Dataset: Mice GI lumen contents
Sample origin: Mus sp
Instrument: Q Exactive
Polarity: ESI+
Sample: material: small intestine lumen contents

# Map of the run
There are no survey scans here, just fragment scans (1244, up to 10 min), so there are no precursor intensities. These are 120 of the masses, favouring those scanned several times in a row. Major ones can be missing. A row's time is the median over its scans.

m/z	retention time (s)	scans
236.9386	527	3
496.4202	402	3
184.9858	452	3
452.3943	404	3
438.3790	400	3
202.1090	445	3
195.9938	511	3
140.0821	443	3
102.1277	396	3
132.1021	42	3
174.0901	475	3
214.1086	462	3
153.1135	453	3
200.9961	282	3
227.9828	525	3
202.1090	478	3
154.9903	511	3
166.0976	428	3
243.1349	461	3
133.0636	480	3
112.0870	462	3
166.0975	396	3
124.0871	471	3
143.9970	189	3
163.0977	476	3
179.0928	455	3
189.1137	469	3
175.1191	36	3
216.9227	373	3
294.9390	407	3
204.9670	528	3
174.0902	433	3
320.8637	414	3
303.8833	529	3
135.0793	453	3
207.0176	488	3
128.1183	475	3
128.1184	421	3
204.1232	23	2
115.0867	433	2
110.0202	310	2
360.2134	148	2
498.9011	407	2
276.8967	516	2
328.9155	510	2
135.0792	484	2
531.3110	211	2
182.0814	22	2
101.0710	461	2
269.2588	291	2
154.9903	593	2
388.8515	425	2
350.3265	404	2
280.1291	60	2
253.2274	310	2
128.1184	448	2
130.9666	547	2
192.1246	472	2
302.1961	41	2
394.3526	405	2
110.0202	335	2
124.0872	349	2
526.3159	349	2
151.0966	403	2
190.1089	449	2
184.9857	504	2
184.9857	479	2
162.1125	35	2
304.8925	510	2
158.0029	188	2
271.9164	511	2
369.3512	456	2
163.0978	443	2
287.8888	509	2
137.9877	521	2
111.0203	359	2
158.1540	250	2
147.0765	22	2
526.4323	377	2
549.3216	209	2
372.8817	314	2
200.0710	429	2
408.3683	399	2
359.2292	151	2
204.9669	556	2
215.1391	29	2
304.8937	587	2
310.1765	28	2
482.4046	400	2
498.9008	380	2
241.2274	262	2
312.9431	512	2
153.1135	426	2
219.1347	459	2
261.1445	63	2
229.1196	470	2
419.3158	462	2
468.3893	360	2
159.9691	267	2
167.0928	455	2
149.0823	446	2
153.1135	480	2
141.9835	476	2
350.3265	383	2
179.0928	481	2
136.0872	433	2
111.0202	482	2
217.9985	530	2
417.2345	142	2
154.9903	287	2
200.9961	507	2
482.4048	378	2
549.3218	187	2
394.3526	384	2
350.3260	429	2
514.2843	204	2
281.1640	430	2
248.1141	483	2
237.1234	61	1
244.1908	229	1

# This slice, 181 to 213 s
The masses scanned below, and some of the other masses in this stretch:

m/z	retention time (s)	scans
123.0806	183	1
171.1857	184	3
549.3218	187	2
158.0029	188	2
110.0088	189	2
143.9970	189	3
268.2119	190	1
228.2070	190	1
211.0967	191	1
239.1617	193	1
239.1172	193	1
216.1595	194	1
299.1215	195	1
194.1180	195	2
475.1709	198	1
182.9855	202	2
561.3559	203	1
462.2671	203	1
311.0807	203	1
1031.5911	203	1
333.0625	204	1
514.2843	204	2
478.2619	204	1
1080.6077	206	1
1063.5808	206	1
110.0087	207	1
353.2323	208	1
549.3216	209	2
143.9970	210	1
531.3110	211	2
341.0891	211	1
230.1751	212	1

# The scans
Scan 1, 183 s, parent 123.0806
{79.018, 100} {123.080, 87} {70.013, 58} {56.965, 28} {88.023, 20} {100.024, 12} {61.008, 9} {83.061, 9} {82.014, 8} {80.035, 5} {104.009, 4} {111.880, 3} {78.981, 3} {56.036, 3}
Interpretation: C8H11O+; most likely C8H10O as [M+H]+. No structure assigned.

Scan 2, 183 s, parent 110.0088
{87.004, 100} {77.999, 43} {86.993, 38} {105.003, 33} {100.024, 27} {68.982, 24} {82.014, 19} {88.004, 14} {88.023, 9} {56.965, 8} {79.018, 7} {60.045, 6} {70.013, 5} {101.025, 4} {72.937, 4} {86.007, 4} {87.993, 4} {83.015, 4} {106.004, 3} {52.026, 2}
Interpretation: Likely magnesium adduct ion: MgC3H4NO2+.

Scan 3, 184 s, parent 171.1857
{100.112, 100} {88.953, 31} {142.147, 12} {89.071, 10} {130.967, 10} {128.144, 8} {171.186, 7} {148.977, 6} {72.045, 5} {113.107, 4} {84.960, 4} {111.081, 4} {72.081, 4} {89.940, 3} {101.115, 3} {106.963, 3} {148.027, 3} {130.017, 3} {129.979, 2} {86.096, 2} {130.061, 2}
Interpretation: C10H23N2+; most likely C10H22N2 as [M+H]+. No structure assigned.
Peaks: 100.112 = C6H14N+ (loss of C4H9N) | 113.107 = C6H13N2+ (loss of C4H10) | 128.144 = C8H18N+ (loss of C2H5N) | 171.186 = precursor
Structure candidates for C10H22N2 [M+H]+, most likely first: N,N,N',N'-tetraethylethene-1,2-diamine, CCN(C=CN(CC)CC)CC (17%) | other (83%)

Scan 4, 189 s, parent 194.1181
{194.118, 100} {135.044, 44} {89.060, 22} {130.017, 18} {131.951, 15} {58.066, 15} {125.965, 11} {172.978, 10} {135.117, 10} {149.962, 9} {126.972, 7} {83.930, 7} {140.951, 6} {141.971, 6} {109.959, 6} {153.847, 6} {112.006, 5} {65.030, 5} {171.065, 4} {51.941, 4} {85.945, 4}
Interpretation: Best ion formula, uncertain: C11H16NO2+.

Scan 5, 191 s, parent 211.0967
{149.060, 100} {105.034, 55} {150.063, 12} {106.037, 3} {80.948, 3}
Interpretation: Likely 2-(2-Hydroxyethoxy)ethyl benzoate, O=C(OCCOCCO)c1ccccc1 (C11H14O4, [M+H]+). Likely class: Benzene and substituted derivatives.
Peaks: 105.034 = C7H5O+ benzoyl | 149.060 = C9H9O2+ (*CCOC(=O)c1ccccc1)
Structure candidates for C11H14O4 [M+H]+, most likely first: 2-(2-Hydroxyethoxy)ethyl benzoate, O=C(OCCOCCO)c1ccccc1 (76%) | other (24%)

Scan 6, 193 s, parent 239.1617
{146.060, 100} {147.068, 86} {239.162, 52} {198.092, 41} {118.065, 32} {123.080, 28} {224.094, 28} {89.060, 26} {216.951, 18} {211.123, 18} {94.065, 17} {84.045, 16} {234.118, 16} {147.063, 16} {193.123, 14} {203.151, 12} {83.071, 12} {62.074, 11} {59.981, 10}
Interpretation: By mass alone: 89.060 C4H9O2+.

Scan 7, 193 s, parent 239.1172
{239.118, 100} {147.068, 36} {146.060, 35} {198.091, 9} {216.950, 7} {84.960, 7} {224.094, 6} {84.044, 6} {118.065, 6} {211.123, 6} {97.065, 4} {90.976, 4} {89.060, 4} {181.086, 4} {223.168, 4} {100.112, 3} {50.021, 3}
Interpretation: C15H15N2O+; most likely C15H14N2O as [M+H]+. No structure assigned. This scan alone may not settle the call.
Peaks: 84.044 = C4H6NO+ | 97.065 = C6H9O+ | 118.065 = C8H8N+ | 146.060 = C9H8NO+ (loss of C6H7N) | 147.068 = C9H9NO+• | 198.091 = C13H12NO+ (loss of C2H3N) | 211.123 = C14H15N2+ (loss of CO) | 224.094 = C14H12N2O+• | 239.118 = precursor
Structure candidates for C15H14N2O [M+H]+, most likely first: 1-methyl-3-(pyridin-4-ylmethyl)-3H-indol-2-one, CN1C(=O)C(Cc2ccncc2)c2ccccc21 (8%) | 1-methyl-3-(pyridin-3-ylmethyl)-3H-indol-2-one, CN1C(=O)C(Cc2cccnc2)c2ccccc21 (3%) | other (89%)

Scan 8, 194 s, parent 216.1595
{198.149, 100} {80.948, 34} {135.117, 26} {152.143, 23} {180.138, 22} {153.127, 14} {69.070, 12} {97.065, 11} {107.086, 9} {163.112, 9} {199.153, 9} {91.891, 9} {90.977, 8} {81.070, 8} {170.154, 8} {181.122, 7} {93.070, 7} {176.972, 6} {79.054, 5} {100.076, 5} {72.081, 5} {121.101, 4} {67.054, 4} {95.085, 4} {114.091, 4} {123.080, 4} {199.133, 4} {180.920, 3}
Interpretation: C11H22NO3+; most likely C11H21NO3 as [M+H]+. No structure assigned.
Peaks: 67.054 = C5H7+ | 69.070 = C5H9+ | 72.081 = C4H10N+ | 79.054 = C6H7+ | 81.070 = C6H9+ | 93.070 = C7H9+ | 97.065 = C6H9O+ | 100.076 = C5H10NO+ | 107.086 = C8H11+ | 121.101 = C9H13+ | 135.117 = C10H15+ | 152.143 = C10H18N+ (loss of CH2O2 + H2O) | 153.127 = C10H17O+ (loss of CH5NO2) | 163.112 = C11H15O+ (loss of 2 H2O + NH3) | 170.154 = C10H20NO+ (loss of CH2O2) | 180.138 = C11H18NO+ (loss of 2 H2O) | 181.122 = C11H17O2+ (loss of H2O + NH3) | 198.149 = C11H20NO2+ (loss of H2O)
Structure candidates for C11H21NO3 [M+H]+, most likely first: 11-amino-11-oxoundecanoic acid, NC(=O)CCCCCCCCCC(=O)O (in silico) (17%) | other (83%)

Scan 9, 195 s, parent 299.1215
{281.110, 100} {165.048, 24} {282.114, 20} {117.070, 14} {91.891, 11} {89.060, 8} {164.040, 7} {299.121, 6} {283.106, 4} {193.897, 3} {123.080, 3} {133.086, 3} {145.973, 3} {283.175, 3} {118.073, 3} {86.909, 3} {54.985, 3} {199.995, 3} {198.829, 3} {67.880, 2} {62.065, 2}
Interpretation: C17H19N2OS+; most likely C17H18N2OS as [M+H]+. No structure assigned. This scan alone may not settle the call.
Peaks: 117.070 = C9H9+ | 165.048 = C8H9N2S+ | 281.110 = C17H17N2S+ (loss of H2O) | 299.121 = precursor
Structure candidates for C17H18N2OS [M+H]+, most likely first: Cc1ccc2nc(SCC(C)(O)c3ccccc3)[nH]c2c1 (21%) | other (79%)

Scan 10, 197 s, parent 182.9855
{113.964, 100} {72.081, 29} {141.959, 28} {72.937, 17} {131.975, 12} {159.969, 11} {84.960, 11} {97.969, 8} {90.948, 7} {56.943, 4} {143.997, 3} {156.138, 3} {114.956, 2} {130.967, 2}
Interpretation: Likely iron adduct ion: FeC5H7N2O2+.

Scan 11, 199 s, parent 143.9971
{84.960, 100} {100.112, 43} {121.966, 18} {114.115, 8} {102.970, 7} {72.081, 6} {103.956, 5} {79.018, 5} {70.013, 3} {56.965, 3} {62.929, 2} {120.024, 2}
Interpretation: Reads as inorganic or metal-containing ion. This scan alone may not settle the call.

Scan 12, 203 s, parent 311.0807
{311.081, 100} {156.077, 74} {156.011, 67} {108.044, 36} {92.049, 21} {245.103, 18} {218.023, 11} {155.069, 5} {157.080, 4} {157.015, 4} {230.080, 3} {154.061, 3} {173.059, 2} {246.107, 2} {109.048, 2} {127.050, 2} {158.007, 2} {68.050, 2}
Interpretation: Level 2: Sulfadimethoxine | C12H14N4O4S | [M+H]+ | COc1cc(NS(=O)(=O)c2ccc(N)cc2)nc(OC)n1 Could also be Sulfadoxine (COc1ncnc(NS(=O)(=O)c2ccc(N)cc2)c1OC). Class: Benzenoids > Benzene and substituted derivatives.
Peaks: 92.049 = C6H6N+ | 108.044 = C6H6NO+ | 127.050 = C5H7N2O2+ | 154.061 = C6H8N3O2+ | 156.011 = C6H6NO2S+ | 156.077 = C6H10N3O2+ | 218.023 = C6H8N3O4S+ (loss of C6H7N) | 245.103 = C12H13N4O2+ (loss of H2O2S) | 311.081 = precursor

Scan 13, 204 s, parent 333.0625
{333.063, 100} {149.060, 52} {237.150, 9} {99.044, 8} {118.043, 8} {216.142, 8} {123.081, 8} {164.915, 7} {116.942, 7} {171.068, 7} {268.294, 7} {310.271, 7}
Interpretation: Comes out with scan 12, and the two masses fit one molecule, C12H14N4O4S, as [M+H]+ there and [M+Na]+ here. [M+Na]+ of C12H14N4O4S; best candidate, uncertain: Sulfadimethoxine, COc1cc(NS(=O)(=O)c2ccc(N)cc2)nc(OC)n1. Likely class: Benzene and substituted derivatives. Another ion of the same compound would help confirm this.
Peaks: 99.044 = C5H7O2+ | 118.043 = C3H8N3S+ | 123.081 = C8H11O+ | 149.060 = C9H9O2+ | 333.063 = precursor

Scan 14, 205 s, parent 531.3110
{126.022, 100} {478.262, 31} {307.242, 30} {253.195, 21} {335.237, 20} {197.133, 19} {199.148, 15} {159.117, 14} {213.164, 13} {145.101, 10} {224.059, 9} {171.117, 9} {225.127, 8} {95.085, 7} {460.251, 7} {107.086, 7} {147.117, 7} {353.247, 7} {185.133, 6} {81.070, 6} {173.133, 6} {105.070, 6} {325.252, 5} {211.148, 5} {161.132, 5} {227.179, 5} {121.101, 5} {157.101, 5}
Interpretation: [M+NH4]+ of C26H43NO7S; best candidate, uncertain: CC(C=CC(=O)NCCS(=O)(=O)O)C1CCC2C3C(O)C(O)C4CC(O)CCC4(C)C3CCC12C. Likely class: Steroids and steroid derivatives.
Peaks: 81.070 = C6H9+ | 95.085 = C7H11+ | 105.070 = C8H9+ | 107.086 = C8H11+ | 121.101 = C9H13+ | 126.022 = C2H8NO3S+ | 145.101 = C11H13+ | 147.117 = C11H15+ | 157.101 = C12H13+ | 159.117 = C12H15+ | 161.132 = C12H17+ | 171.117 = C13H15+ | 173.133 = C13H17+ | 185.133 = C14H17+ | 197.133 = C15H17+ | 199.148 = C15H19+ | 211.148 = C16H19+ | 213.164 = C16H21+ | 224.059 = C7H14NO5S+ | 227.179 = C17H23+ | 253.195 = C19H25+ | 325.252 = C23H33O+ | 460.251 = C26H38NO4S+ | 478.262 = C26H40NO5S+ (loss of 2 H2O + NH3)
Structure candidates for C26H43NO7S [M+NH4]+, most likely first: CC(C=CC(=O)NCCS(=O)(=O)O)C1CCC2C3C(O)C(O)C4CC(O)CCC4(C)C3CCC12C (57%) | other (43%)

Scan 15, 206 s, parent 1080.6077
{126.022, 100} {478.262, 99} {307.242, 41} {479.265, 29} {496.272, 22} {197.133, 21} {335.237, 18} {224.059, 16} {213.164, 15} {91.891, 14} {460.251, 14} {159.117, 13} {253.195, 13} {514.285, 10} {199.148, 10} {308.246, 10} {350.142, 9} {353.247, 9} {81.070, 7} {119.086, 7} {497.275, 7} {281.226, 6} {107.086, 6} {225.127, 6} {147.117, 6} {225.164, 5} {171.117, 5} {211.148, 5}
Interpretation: Best ion formula, uncertain: C52H94N3O16S2+. Likely class: Steroids and steroid derivatives. Another ion of the same compound would help confirm this.
Peaks: 81.070 = C6H9+ | 107.086 = C8H11+ | 119.086 = C9H11+ | 126.022 = C2H8NO3S+ | 147.117 = C11H15+ | 159.117 = C12H15+ | 171.117 = C13H15+ | 197.133 = C15H17+ | 199.148 = C15H19+ | 211.148 = C16H19+ | 213.164 = C16H21+ | 224.059 = C7H14NO5S+ | 225.164 = C17H21+ | 253.195 = C19H25+ | 281.226 = C21H29+ | 496.272 = C26H42NO6S+

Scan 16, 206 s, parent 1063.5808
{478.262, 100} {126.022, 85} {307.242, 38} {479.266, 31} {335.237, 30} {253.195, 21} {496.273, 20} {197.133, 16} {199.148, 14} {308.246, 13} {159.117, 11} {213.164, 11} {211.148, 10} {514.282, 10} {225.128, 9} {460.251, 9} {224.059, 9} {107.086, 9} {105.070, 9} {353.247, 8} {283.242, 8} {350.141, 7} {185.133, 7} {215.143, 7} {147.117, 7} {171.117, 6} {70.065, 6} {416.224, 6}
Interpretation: Best ion formula, uncertain: C52H91N2O16S2+.
Peaks: 70.065 = C4H8N+ | 105.070 = C8H9+ | 107.086 = C8H11+ | 126.022 = C2H8NO3S+ | 147.117 = C11H15+ | 159.117 = C12H15+ | 171.117 = C13H15+ | 185.133 = C14H17+ | 197.133 = C15H17+ | 199.148 = C15H19+ | 211.148 = C16H19+ | 213.164 = C16H21+ | 215.143 = C15H19O+ | 224.059 = C7H14NO5S+ | 253.195 = C19H25+ | 283.242 = C21H31+ | 460.251 = C26H38NO4S+ | 478.262 = C26H40NO5S+ | 496.273 = C26H42NO6S+

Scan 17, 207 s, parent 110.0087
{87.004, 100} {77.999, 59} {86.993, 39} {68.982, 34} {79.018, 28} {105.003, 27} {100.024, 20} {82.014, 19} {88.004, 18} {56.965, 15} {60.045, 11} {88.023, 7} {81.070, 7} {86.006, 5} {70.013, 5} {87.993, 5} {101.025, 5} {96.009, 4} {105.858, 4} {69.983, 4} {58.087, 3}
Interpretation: Likely magnesium adduct ion: MgC3H4NO2+.

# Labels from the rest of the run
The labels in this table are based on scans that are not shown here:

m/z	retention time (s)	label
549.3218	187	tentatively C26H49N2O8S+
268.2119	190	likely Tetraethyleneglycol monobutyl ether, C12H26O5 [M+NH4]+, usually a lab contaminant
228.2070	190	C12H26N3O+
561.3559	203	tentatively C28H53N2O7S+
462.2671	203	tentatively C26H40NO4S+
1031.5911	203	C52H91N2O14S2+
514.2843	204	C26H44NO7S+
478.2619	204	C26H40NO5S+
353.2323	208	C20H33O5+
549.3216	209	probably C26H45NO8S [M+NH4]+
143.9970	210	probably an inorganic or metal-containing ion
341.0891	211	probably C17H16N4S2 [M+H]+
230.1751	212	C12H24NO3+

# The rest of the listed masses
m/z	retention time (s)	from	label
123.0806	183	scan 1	probably C8H10O [M+H]+
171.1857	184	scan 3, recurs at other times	probably C10H22N2 [M+H]+ (perhaps background, or a peak's tail)
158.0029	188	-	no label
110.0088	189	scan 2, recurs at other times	probably a magnesium adduct ion (perhaps background, or a peak's tail)
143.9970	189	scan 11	probably an inorganic or metal-containing ion
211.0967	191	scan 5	likely 2-(2-Hydroxyethoxy)ethyl benzoate, C11H14O4 [M+H]+, usually a lab contaminant
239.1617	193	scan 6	no label
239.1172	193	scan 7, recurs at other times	probably C15H14N2O [M+H]+ (perhaps background, or a peak's tail)
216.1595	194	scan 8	probably C11H21NO3 [M+H]+
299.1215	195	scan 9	probably C17H18N2OS [M+H]+
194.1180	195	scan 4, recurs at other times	tentatively C11H16NO2+ (perhaps background, or a peak's tail)
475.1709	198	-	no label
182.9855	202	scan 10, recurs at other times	probably an iron adduct ion (perhaps background, or a peak's tail)
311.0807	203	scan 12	putatively Sulfadimethoxine or an isomer, C12H14N4O4S [M+H]+, often an added standard
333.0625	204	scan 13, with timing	probably [M+Na]+ of the molecule that gives 311.0807 (putatively Sulfadimethoxine or an isomer), often an added standard
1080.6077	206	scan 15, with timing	probably [2M+NH4]+ of the molecule that gives 549.3216 (C26H45NO8S)
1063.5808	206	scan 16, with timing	probably [2M+H]+ of the molecule that gives 549.3216 (C26H45NO8S)
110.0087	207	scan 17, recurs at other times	probably a magnesium adduct ion (perhaps background, or a peak's tail)
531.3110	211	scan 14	tentatively CC(C=CC(=O)NCCS(=O)(=O)O)C1CCC2C3C(O)C(O)C4CC(O)CCC4(C)C3CCC12C, C26H43NO7S [M+NH4]+

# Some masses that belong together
- At 203 s, 2 masses probably come from one molecule, putatively Sulfadimethoxine or an isomer (C12H14N4O4S), often an added standard: 311.0807 [M+H]+ and 333.0625 [M+Na]+.
- At 209 s, 3 masses probably come from one molecule, C26H45NO8S: 549.3216 [M+NH4]+, 1063.5808 [2M+H]+ and 1080.6077 [2M+NH4]+.